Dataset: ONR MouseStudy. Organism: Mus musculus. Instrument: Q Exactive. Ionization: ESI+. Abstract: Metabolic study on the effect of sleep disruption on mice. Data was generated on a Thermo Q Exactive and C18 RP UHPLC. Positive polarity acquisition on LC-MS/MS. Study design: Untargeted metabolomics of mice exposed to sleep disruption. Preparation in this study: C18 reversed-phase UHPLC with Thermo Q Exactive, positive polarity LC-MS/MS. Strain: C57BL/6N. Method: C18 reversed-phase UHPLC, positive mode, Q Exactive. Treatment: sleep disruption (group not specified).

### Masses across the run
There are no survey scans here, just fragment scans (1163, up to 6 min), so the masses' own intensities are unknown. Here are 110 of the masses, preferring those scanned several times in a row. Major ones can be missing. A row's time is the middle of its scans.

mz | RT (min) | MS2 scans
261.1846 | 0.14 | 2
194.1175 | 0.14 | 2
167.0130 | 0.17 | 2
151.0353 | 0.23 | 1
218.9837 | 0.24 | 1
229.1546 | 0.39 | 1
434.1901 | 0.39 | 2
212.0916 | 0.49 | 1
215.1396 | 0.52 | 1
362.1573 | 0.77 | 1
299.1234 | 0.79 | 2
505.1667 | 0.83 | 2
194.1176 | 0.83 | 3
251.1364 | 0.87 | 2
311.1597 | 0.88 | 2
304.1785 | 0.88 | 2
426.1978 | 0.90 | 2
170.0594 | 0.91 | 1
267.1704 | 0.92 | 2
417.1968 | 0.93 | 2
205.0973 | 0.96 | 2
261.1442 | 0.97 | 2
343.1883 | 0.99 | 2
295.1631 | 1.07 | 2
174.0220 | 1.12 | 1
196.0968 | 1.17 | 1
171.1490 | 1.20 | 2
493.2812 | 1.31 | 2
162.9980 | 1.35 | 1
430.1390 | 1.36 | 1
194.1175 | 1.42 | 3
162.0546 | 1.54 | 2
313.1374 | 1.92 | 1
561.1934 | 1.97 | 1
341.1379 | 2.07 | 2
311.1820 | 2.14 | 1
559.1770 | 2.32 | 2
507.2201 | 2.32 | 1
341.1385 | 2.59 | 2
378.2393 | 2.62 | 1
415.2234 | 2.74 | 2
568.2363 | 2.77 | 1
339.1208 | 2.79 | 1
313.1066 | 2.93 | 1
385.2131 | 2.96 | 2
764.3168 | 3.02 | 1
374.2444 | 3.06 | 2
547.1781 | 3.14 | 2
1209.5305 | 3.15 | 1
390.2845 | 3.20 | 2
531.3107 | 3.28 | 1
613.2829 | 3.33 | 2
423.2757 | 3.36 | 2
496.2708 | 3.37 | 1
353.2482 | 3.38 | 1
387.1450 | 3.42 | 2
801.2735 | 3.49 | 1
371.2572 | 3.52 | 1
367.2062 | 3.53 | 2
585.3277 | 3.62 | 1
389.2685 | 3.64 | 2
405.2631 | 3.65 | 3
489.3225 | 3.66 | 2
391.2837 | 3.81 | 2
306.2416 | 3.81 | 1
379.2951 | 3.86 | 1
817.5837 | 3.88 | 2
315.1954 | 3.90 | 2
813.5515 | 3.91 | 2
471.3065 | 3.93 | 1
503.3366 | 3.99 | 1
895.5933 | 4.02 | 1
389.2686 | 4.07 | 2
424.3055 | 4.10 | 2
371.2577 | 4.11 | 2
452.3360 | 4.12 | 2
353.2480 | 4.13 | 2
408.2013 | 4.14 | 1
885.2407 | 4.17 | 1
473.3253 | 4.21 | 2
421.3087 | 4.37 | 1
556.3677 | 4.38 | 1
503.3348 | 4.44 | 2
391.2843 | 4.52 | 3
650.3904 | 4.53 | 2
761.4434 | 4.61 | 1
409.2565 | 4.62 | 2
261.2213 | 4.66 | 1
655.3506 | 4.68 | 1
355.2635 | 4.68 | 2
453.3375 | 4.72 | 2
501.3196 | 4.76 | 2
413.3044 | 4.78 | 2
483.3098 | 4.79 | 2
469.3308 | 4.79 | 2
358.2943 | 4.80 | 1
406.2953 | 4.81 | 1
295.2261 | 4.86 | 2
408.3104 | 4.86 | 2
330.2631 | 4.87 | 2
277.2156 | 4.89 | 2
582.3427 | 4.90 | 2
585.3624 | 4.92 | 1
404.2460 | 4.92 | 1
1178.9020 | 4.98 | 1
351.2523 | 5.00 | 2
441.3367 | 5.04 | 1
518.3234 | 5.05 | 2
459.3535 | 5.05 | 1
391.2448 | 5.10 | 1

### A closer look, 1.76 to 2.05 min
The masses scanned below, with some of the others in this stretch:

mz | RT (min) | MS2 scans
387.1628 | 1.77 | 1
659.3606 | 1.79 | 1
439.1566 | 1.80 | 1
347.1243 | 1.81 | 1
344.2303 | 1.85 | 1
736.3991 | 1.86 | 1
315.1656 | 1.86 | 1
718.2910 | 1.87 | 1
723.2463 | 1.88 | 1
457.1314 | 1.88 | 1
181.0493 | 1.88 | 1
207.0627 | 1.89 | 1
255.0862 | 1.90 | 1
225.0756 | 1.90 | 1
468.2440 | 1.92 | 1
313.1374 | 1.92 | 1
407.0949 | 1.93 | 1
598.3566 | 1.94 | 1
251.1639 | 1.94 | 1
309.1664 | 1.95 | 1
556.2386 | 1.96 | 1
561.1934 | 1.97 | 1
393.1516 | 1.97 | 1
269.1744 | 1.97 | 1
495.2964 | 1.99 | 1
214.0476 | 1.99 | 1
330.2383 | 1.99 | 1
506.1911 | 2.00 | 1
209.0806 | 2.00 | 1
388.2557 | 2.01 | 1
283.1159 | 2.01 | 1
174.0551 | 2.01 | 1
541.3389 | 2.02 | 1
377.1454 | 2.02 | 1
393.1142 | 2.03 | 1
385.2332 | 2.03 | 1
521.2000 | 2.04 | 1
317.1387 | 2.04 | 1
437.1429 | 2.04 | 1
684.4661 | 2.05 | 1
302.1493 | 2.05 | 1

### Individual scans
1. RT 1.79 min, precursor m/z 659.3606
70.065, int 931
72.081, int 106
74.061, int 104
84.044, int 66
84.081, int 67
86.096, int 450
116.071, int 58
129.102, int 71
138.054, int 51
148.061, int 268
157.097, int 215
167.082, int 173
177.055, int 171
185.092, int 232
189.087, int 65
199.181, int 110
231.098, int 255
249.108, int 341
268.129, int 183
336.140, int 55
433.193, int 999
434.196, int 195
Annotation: Ion formula probably C29H51N6O11+. The call may need more than this one scan.
Peak formulas, by exact mass:
m/z 70.065 C4H8N+
m/z 72.081 C4H10N+
m/z 74.061 C3H8NO+
m/z 84.044 C4H6NO+
m/z 84.081 C5H10N+
m/z 86.096 C5H12N+
m/z 116.071 C5H10NO2+
m/z 129.102 C6H13N2O+
m/z 138.054 C7H8NO2+
m/z 148.061 C5H10NO4+
m/z 157.097 C7H13N2O2+
m/z 167.082 C8H11N2O2+
m/z 177.055 C10H9O3+
m/z 185.092 C8H13N2O3+
m/z 189.087 C7H13N2O4+
m/z 199.181 C11H23N2O+
m/z 249.108 C9H17N2O6+
m/z 268.129 C12H18N3O4+
m/z 433.193 C17H29N4O9+

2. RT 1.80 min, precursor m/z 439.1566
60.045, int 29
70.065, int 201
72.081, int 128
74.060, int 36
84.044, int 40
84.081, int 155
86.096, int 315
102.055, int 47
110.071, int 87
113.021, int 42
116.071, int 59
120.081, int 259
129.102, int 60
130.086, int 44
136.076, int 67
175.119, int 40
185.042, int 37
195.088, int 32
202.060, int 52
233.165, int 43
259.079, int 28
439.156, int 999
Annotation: Fragments with one fitting formula: 129.102 C6H13N2O+, 120.081 C8H10N+, 116.071 C5H10NO2+, 102.055 C4H8NO2+, 86.096 C5H12N+, 84.081 C5H10N+, 84.044 C4H6NO+, 74.060 C3H8NO+, 72.081 C4H10N+, 70.065 C4H8N+, 60.045 C2H6NO+. Ranked ion formulas (unconfirmed): C17H23N6O8+ 0.21.

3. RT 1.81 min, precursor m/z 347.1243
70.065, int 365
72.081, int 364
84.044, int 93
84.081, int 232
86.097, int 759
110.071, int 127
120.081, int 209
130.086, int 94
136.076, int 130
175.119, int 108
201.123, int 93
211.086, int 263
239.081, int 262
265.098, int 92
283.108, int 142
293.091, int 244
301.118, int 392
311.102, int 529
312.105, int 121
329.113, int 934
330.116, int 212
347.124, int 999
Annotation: Ion formula probably C17H19N2O6+.
Peak formulas, by exact mass:
m/z 70.065 C4H8N+
m/z 72.081 C4H10N+
m/z 84.044 C4H6NO+
m/z 84.081 C5H10N+
m/z 86.097 C5H12N+
m/z 120.081 C8H10N+
m/z 130.086 C6H12NO2+
m/z 136.076 C8H10NO+
m/z 211.086 C13H11N2O+ loss of C4H8O5
m/z 239.081 C14H11N2O2+ loss of C3H8O4
m/z 265.098 C16H13N2O2+
m/z 283.108 C16H15N2O3+ loss of CH2O2 + H2O
m/z 293.091 C17H13N2O3+ loss of 3 H2O
m/z 301.118 C16H17N2O4+ loss of CH2O2
m/z 311.102 C17H15N2O4+ loss of 2 H2O
m/z 329.113 C17H17N2O5+ loss of H2O
m/z 347.124 precursor
Ranked candidates for C17H18N2O6 [M+H]+:
O=C(O)c1cc2c([nH]c3ccccc32)c(C(O)CC(O)C(O)CO)n1 (in silico): 0.11
none of these: 0.89

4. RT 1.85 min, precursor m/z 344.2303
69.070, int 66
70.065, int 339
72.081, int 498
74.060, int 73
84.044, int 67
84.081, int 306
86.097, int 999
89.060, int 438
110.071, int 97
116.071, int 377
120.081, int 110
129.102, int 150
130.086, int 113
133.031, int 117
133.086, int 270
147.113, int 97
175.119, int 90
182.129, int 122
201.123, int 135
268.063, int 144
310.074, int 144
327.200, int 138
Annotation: Ion formula probably C14H34NO8+.
Peak formulas, by exact mass:
m/z 69.070 C5H9+
m/z 89.060 C4H9O2+
m/z 133.086 C6H13O3+
m/z 327.200 C14H31O8+ loss of NH3

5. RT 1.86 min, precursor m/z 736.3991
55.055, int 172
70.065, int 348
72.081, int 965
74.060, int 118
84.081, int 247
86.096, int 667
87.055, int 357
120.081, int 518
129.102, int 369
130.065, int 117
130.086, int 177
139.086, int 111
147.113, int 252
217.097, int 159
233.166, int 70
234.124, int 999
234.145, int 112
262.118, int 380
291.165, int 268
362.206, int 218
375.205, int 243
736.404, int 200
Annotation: Ion C33H54N9O10+, likely [M+H]+ of C33H53N9O10; structure open. Likely class: Polypeptides.
Peak formulas, by exact mass:
m/z 55.055 C4H7+
m/z 70.065 C4H8N+
m/z 72.081 C4H10N+
m/z 74.060 C3H8NO+
m/z 84.081 C5H10N+
m/z 86.096 C5H12N+
m/z 87.055 C3H7N2O+
m/z 120.081 C8H10N+
m/z 129.102 C6H13N2O+
m/z 130.065 C9H8N+
m/z 130.086 C6H12NO2+
m/z 139.086 C7H11N2O+
m/z 147.113 C6H15N2O2+
m/z 217.097 C12H13N2O2+
m/z 233.166 C14H21N2O+
m/z 234.124 C12H16N3O2+
m/z 262.118 C13H16N3O3+
m/z 291.165 C11H23N4O5+
m/z 736.404 precursor
Ranked candidates for C33H53N9O10 [M+H]+:
CC(C)CC(NC(=O)C(Cc1ccccc1)NC(=O)C(N)CC(N)=O)C(=O)NC(C)C(=O)NCC(=O)NC(CO)C(=O)NC(CCCCN)C(=O)O (in silico): 0.16
none of these: 0.84

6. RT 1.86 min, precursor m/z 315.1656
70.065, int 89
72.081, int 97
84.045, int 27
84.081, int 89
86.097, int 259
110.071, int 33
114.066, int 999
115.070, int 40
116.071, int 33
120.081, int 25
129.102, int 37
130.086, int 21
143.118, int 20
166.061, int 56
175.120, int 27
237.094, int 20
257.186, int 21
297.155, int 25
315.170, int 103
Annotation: Ranked ion formulas (unconfirmed): C13H23N4O5+ 0.84. Top candidate: [M+H]+ of C13H22N4O5. Assuming C13H23N4O5+: peaks explained: 166.061 C7H8N3O2+, 114.066 C4H8N3O+, 86.097 C5H12N+, 84.081 C5H10N+, 72.081 C4H10N+, 70.065 C4H8N+.

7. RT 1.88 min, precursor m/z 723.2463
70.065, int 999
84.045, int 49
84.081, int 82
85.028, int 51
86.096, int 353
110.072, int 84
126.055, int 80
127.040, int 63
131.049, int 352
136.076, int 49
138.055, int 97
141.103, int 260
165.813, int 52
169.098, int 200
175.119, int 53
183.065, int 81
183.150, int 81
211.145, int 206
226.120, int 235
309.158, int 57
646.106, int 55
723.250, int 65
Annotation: Fragments with one fitting formula: 141.103 C7H13N2O+, 138.055 C7H8NO2+, 127.040 C6H7O3+, 126.055 C6H8NO2+, 86.096 C5H12N+, 85.028 C4H5O2+, 84.081 C5H10N+, 70.065 C4H8N+.

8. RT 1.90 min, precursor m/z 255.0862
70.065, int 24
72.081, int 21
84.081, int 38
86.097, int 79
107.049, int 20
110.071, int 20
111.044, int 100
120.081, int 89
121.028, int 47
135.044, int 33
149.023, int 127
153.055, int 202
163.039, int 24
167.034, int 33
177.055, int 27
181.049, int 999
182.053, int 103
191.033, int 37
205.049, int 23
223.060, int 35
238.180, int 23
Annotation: Ion C12H15O6+, likely [M+H]+ of C12H14O6; structure open.
Peak formulas, by exact mass:
m/z 111.044 C6H7O2+ loss of C6H8O4
m/z 121.028 C7H5O2+ loss of C5H10O4
m/z 149.023 C8H5O3+ loss of C4H10O3
m/z 153.055 C8H9O3+ loss of C4H6O3
m/z 181.049 C9H9O4+ loss of C3H6O2

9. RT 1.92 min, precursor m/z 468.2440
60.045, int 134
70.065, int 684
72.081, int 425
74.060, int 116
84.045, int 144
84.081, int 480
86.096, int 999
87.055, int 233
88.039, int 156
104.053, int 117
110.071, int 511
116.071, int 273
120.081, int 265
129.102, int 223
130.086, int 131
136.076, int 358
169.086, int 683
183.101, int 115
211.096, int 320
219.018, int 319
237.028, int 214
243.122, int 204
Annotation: Ion formula probably C21H34N5O7+. The call may need more than this one scan.
Peak formulas, by exact mass:
m/z 60.045 C2H6NO+
m/z 70.065 C4H8N+
m/z 72.081 C4H10N+
m/z 74.060 C3H8NO+
m/z 84.045 C4H6NO+
m/z 84.081 C5H10N+
m/z 86.096 C5H12N+
m/z 87.055 C3H7N2O+
m/z 88.039 C3H6NO2+
m/z 110.071 C5H8N3+
m/z 116.071 C5H10NO2+
m/z 120.081 C8H10N+
m/z 129.102 C6H13N2O+
m/z 130.086 C6H12NO2+
m/z 136.076 C8H10NO+
m/z 169.086 C9H13O3+
m/z 183.101 C10H15O3+
m/z 211.096 C11H15O4+
m/z 243.122 C12H19O5+

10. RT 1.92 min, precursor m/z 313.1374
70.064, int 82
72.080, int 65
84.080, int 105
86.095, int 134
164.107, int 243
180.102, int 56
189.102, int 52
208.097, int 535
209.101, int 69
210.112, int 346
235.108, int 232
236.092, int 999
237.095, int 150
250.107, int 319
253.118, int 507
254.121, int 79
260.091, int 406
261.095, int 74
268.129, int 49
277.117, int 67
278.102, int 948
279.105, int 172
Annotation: Ion formula probably C14H21N2O6+.
Peak formulas, by exact mass:
m/z 70.064 C4H8N+
m/z 72.080 C4H10N+
m/z 84.080 C5H10N+
m/z 164.107 C10H14NO+ loss of C4H7NO5
m/z 180.102 C10H14NO2+ loss of C4H7NO4
m/z 189.102 C11H13N2O+ loss of C3H8O5
m/z 208.097 C11H14NO3+ loss of C3H7NO3
m/z 210.112 C11H16NO3+ loss of C3H5NO3
m/z 235.108 C12H15N2O3+ loss of C2H6O3
m/z 236.092 C12H14NO4+ loss of C2H7NO2
m/z 250.107 C13H16NO4+ loss of CH5NO2
m/z 253.118 C12H17N2O4+ loss of C2H4O2
m/z 260.091 C14H14NO4+ loss of 2 H2O + NH3
m/z 277.117 C14H17N2O4+ loss of 2 H2O
m/z 278.102 C14H16NO5+ loss of H2O + NH3

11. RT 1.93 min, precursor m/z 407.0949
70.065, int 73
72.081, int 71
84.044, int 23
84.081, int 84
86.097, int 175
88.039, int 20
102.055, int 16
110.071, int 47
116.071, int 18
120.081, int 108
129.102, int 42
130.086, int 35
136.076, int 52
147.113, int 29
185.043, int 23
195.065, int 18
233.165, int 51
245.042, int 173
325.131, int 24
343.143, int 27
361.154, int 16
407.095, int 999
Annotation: Precursor loses C6H10O5 to 245.042. Fragments with one fitting formula: 147.113 C6H15N2O2+, 130.086 C6H12NO2+, 129.102 C6H13N2O+, 120.081 C8H10N+, 116.071 C5H10NO2+, 102.055 C4H8NO2+, 88.039 C3H6NO2+, 86.097 C5H12N+, 84.081 C5H10N+, 84.044 C4H6NO+, 72.081 C4H10N+, 70.065 C4H8N+.

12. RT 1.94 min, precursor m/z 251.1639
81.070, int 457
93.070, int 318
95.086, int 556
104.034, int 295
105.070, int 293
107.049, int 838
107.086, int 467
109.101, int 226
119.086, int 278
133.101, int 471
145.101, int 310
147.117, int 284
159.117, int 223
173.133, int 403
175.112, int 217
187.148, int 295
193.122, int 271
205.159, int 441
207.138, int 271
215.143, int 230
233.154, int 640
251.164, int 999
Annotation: Precursor loses H2O to 233.154, 2 H2O to 215.143, CH2O2 to 205.159, CH2O2 + H2O to 187.148. Fragments with one fitting formula: 173.133 C13H17+, 159.117 C12H15+, 147.117 C11H15+, 145.101 C11H13+, 133.101 C10H13+, 119.086 C9H11+, 109.101 C8H13+, 107.086 C8H11+, 107.049 C7H7O+, 105.070 C8H9+, 95.086 C7H11+, 93.070 C7H9+, 81.070 C6H9+.

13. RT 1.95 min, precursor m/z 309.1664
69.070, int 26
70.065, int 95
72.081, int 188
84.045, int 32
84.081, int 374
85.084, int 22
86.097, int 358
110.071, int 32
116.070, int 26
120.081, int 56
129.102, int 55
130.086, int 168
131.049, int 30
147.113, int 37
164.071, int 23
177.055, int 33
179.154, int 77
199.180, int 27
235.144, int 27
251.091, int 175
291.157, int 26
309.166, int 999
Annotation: Ranked ion formulas (unconfirmed): C13H21N6O3+ 0.73; C12H25N2O7+ 0.14; C13H29N2O2S2+ 0.13. Top candidate: [M+H]+ of C13H20N6O3. Assuming C13H21N6O3+: fragments: 291.157 C13H19N6O2+, 179.154 C11H19N2+, 164.071 C9H10NO2+, 147.113 C6H15N2O2+, 131.049 C9H7O+, 130.086 C6H12NO2+, 129.102 C6H13N2O+, 120.081 C8H10N+, 116.070 C5H10NO2+, 110.071 C5H8N3+, 86.097 C5H12N+, 84.081 C5H10N+, 84.045 C4H6NO+, 72.081 C4H10N+, 70.065 C4H8N+, 69.070 C5H9+.

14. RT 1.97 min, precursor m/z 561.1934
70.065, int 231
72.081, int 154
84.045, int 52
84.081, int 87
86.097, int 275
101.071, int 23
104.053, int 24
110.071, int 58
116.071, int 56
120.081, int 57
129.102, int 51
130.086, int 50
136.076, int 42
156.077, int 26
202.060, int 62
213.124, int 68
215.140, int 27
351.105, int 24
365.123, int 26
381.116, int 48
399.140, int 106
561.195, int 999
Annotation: Precursor loses C6H10O5 to 399.140. Fragments with one fitting formula: 156.077 C6H10N3O2+, 136.076 C8H10NO+, 120.081 C8H10N+, 116.071 C5H10NO2+, 110.071 C5H8N3+, 101.071 C4H9N2O+, 86.097 C5H12N+, 84.081 C5H10N+, 84.045 C4H6NO+, 72.081 C4H10N+, 70.065 C4H8N+.

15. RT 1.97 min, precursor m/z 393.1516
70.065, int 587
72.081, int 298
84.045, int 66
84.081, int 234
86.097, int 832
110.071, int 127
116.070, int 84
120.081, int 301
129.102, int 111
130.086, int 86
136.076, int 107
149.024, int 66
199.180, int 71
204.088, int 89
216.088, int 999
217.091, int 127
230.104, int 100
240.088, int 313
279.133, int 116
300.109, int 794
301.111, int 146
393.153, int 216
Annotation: [M+H]+ of C16H20N6O6; best candidate, uncertain: COC(=O)NC(C(=O)OC)C(O)Cc1c(C)nc2n(C)c3nc[nH]c3c(=O)n12.
Peak formulas, by exact mass:
m/z 70.065 C4H8N+
m/z 72.081 C4H10N+
m/z 84.045 C4H6NO+
m/z 84.081 C5H10N+
m/z 86.097 C5H12N+
m/z 110.071 C5H8N3+
m/z 116.070 C5H10NO2+
m/z 120.081 C8H10N+
m/z 129.102 C6H13N2O+
m/z 130.086 C6H12NO2+
m/z 136.076 C8H10NO+
m/z 149.024 C8H5O3+
m/z 204.088 C9H10N5O+ loss of C7H11NO5
m/z 216.088 C10H10N5O+ loss of C6H11NO5
m/z 230.104 C11H12N5O+ loss of C5H9NO5
m/z 240.088 C12H10N5O+ loss of C4H11NO5
m/z 279.133 C14H19N2O4+ loss of C2H2N4O2
m/z 300.109 C14H14N5O3+ loss of C2H7NO3
m/z 393.153 precursor
Ranked candidates for C16H20N6O6 [M+H]+:
COC(=O)NC(C(=O)OC)C(O)Cc1c(C)nc2n(C)c3nc[nH]c3c(=O)n12: 0.52
none of these: 0.48

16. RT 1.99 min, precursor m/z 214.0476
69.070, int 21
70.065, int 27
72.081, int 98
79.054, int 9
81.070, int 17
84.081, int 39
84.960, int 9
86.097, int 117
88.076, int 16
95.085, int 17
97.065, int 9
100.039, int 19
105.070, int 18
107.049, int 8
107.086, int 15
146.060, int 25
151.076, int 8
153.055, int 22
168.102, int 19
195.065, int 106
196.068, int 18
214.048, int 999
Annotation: Ion formula probably C10H9NNaO3+.

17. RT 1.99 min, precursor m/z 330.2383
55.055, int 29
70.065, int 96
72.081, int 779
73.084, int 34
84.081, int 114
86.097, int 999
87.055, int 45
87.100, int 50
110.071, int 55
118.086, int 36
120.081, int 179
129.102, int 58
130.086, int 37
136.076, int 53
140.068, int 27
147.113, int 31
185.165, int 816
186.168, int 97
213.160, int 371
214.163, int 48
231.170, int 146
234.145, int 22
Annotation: Ion C16H32N3O4+, likely [M+H]+ of C16H31N3O4; structure open. Likely class: Polypeptides.
Peak formulas, by exact mass:
m/z 70.065 C4H8N+
m/z 72.081 C4H10N+
m/z 84.081 C5H10N+
m/z 86.097 C5H12N+
m/z 87.055 C3H7N2O+
m/z 110.071 C5H8N3+
m/z 120.081 C8H10N+
m/z 129.102 C6H13N2O+
m/z 136.076 C8H10NO+
m/z 185.165 C10H21N2O+ loss of C6H11NO3
m/z 213.160 C11H21N2O2+ loss of C5H11NO2
m/z 231.170 C11H23N2O3+ loss of C5H9NO
Ranked candidates for C16H31N3O4 [M+H]+:
Leu-Val-Val, CC(C)CC(N)C(=O)NC(C(=O)NC(C(=O)O)C(C)C)C(C)C: 0.11
Ile-Val-Val, CCC(C)C(N)C(=O)NC(C(=O)NC(C(=O)O)C(C)C)C(C)C: 0.05
Val-Ile-Val, CCC(C)C(NC(=O)C(N)C(C)C)C(=O)NC(C(=O)O)C(C)C: 0.05
Val-Leu-Val, CC(C)CC(NC(=O)C(N)C(C)C)C(=O)NC(C(=O)O)C(C)C: 0.03
none of these: 0.76

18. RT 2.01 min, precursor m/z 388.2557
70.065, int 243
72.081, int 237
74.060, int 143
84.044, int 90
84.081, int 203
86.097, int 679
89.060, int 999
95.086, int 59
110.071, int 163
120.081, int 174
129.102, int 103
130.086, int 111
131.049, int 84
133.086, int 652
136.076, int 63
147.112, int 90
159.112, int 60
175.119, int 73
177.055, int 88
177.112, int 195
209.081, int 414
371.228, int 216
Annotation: The ion is C16H38NO9+. Likely class: Organooxygen compounds.
Peak formulas, by exact mass:
m/z 89.060 C4H9O2+
m/z 95.086 C7H11+
m/z 131.049 C9H7O+
m/z 133.086 C6H13O3+
m/z 177.055 C10H9O3+
m/z 177.112 C8H17O4+
m/z 209.081 C11H13O4+
m/z 371.228 C16H35O9+ loss of NH3

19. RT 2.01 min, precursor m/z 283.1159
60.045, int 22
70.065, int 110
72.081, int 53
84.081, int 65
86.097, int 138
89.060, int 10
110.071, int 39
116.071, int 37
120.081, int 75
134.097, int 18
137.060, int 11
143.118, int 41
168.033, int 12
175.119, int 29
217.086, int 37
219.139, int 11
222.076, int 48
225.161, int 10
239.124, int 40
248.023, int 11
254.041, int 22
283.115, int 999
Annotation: Fragments with one fitting formula: 134.097 C9H12N+, 120.081 C8H10N+, 116.071 C5H10NO2+, 110.071 C5H8N3+, 89.060 C4H9O2+, 86.097 C5H12N+, 84.081 C5H10N+, 72.081 C4H10N+, 70.065 C4H8N+, 60.045 C2H6NO+.

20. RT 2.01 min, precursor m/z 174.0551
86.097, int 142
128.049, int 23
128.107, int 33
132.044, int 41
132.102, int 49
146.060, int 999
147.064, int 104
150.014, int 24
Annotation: Ion C10H8NO2+, likely [M+H]+ of C10H7NO2; structure open.
Peak formulas, by exact mass:
m/z 132.044 C8H6NO+ loss of C2H2O
m/z 146.060 C9H8NO+ loss of CO
Ranked candidates:
N-Phenylmaleimide, O=C1C=CC(=O)N1c1ccccc1 as [M+H]+: 0.09
(2-oxo-2,3-dihydro-1H-indol-3-yl)acetic acid, O=C(O)CC1C(O)=Nc2ccccc21 as [M+H-H2O]+: 0.06
none of these: 0.85

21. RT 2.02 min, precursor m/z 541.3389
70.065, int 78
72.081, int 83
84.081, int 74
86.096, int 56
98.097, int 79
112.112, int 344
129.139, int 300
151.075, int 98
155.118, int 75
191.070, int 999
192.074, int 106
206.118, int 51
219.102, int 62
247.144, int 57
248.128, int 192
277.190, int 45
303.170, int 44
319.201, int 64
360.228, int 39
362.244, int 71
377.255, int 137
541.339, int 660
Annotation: Ion C30H45N4O5+, likely [M+H]+ of C30H44N4O5; structure open.
Peak formulas, by exact mass:
m/z 70.065 C4H8N+
m/z 72.081 C4H10N+
m/z 84.081 C5H10N+
m/z 86.096 C5H12N+
m/z 98.097 C6H12N+
m/z 112.112 C7H14N+
m/z 129.139 C7H17N2+
m/z 151.075 C9H11O2+
m/z 155.118 C8H15N2O+
m/z 191.070 C11H11O3+
m/z 206.118 C12H16NO2+
m/z 219.102 C13H15O3+
m/z 247.144 C14H19N2O2+
m/z 248.128 C14H18NO3+
m/z 277.190 C16H25N2O2+
m/z 303.170 C17H23N2O3+
m/z 319.201 C18H27N2O3+
m/z 362.244 C20H32N3O3+ loss of C10H13NO2
m/z 377.255 C20H33N4O3+ loss of C10H12O2
m/z 541.339 precursor

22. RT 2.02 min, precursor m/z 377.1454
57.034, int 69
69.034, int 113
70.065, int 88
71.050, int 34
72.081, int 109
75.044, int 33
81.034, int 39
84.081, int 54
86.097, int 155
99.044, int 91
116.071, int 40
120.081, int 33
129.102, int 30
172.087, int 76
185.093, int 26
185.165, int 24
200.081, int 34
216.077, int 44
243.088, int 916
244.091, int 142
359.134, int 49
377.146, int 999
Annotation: Formula C17H20N4O6, ion [M+H]+. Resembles Riboflavin (n1c(O)c2nc3cc(C)c(C)cc3n(CC(O)C(O)C(O)CO)c-2nc1=O) but not peak for peak; possibly an isomer. Class: Organoheterocyclic compounds > Pteridines and derivatives.
Peak formulas, by exact mass:
m/z 57.034 C3H5O+
m/z 69.034 C4H5O+
m/z 71.050 C4H7O+
m/z 75.044 C3H7O2+
m/z 81.034 C5H5O+
m/z 99.044 C5H7O2+
m/z 172.087 C10H10N3+
m/z 200.081 C11H10N3O+ loss of C6H11NO5
m/z 216.077 C11H10N3O2+ loss of C6H11NO4
m/z 359.134 C17H19N4O5+ loss of H2O
m/z 377.146 precursor

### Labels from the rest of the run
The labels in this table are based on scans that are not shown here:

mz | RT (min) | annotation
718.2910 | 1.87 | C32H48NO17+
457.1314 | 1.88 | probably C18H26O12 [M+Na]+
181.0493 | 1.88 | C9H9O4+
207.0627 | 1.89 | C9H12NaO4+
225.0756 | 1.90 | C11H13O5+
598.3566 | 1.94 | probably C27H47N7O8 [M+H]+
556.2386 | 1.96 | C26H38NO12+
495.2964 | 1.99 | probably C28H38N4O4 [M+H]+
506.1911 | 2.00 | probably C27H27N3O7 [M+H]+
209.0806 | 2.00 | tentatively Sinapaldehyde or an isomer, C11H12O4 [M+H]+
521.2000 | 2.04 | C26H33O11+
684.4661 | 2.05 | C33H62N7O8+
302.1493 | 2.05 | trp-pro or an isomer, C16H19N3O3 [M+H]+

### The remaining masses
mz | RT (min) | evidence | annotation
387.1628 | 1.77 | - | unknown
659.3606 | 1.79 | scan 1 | tentatively C29H51N6O11+
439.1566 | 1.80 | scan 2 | unknown
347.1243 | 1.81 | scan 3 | tentatively C17H19N2O6+
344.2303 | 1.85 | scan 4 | tentatively C14H34NO8+
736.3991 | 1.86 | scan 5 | probably C33H53N9O10 [M+H]+
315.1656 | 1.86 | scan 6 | unknown
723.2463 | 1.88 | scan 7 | unknown
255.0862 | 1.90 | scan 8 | probably C12H14O6 [M+H]+
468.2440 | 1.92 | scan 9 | tentatively C21H34N5O7+
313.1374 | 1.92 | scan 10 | tentatively C14H21N2O6+
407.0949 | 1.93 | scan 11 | unknown
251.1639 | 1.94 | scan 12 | unknown
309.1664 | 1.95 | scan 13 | unknown
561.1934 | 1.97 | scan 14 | unknown
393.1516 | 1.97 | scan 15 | tentatively COC(=O)NC(C(=O)OC)C(O)Cc1c(C)nc2n(C)c3nc[nH]c3c(=O)n12, C16H20N6O6 [M+H]+
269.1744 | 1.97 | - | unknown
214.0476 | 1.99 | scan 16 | tentatively C10H9NNaO3+
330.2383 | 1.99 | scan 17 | probably C16H31N3O4 [M+H]+
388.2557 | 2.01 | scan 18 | C16H38NO9+
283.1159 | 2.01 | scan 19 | unknown
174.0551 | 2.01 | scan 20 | probably C10H7NO2 [M+H]+
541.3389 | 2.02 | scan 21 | probably C30H44N4O5 [M+H]+
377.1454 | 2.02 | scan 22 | tentatively Riboflavin or an isomer, C17H20N4O6 [M+H]+
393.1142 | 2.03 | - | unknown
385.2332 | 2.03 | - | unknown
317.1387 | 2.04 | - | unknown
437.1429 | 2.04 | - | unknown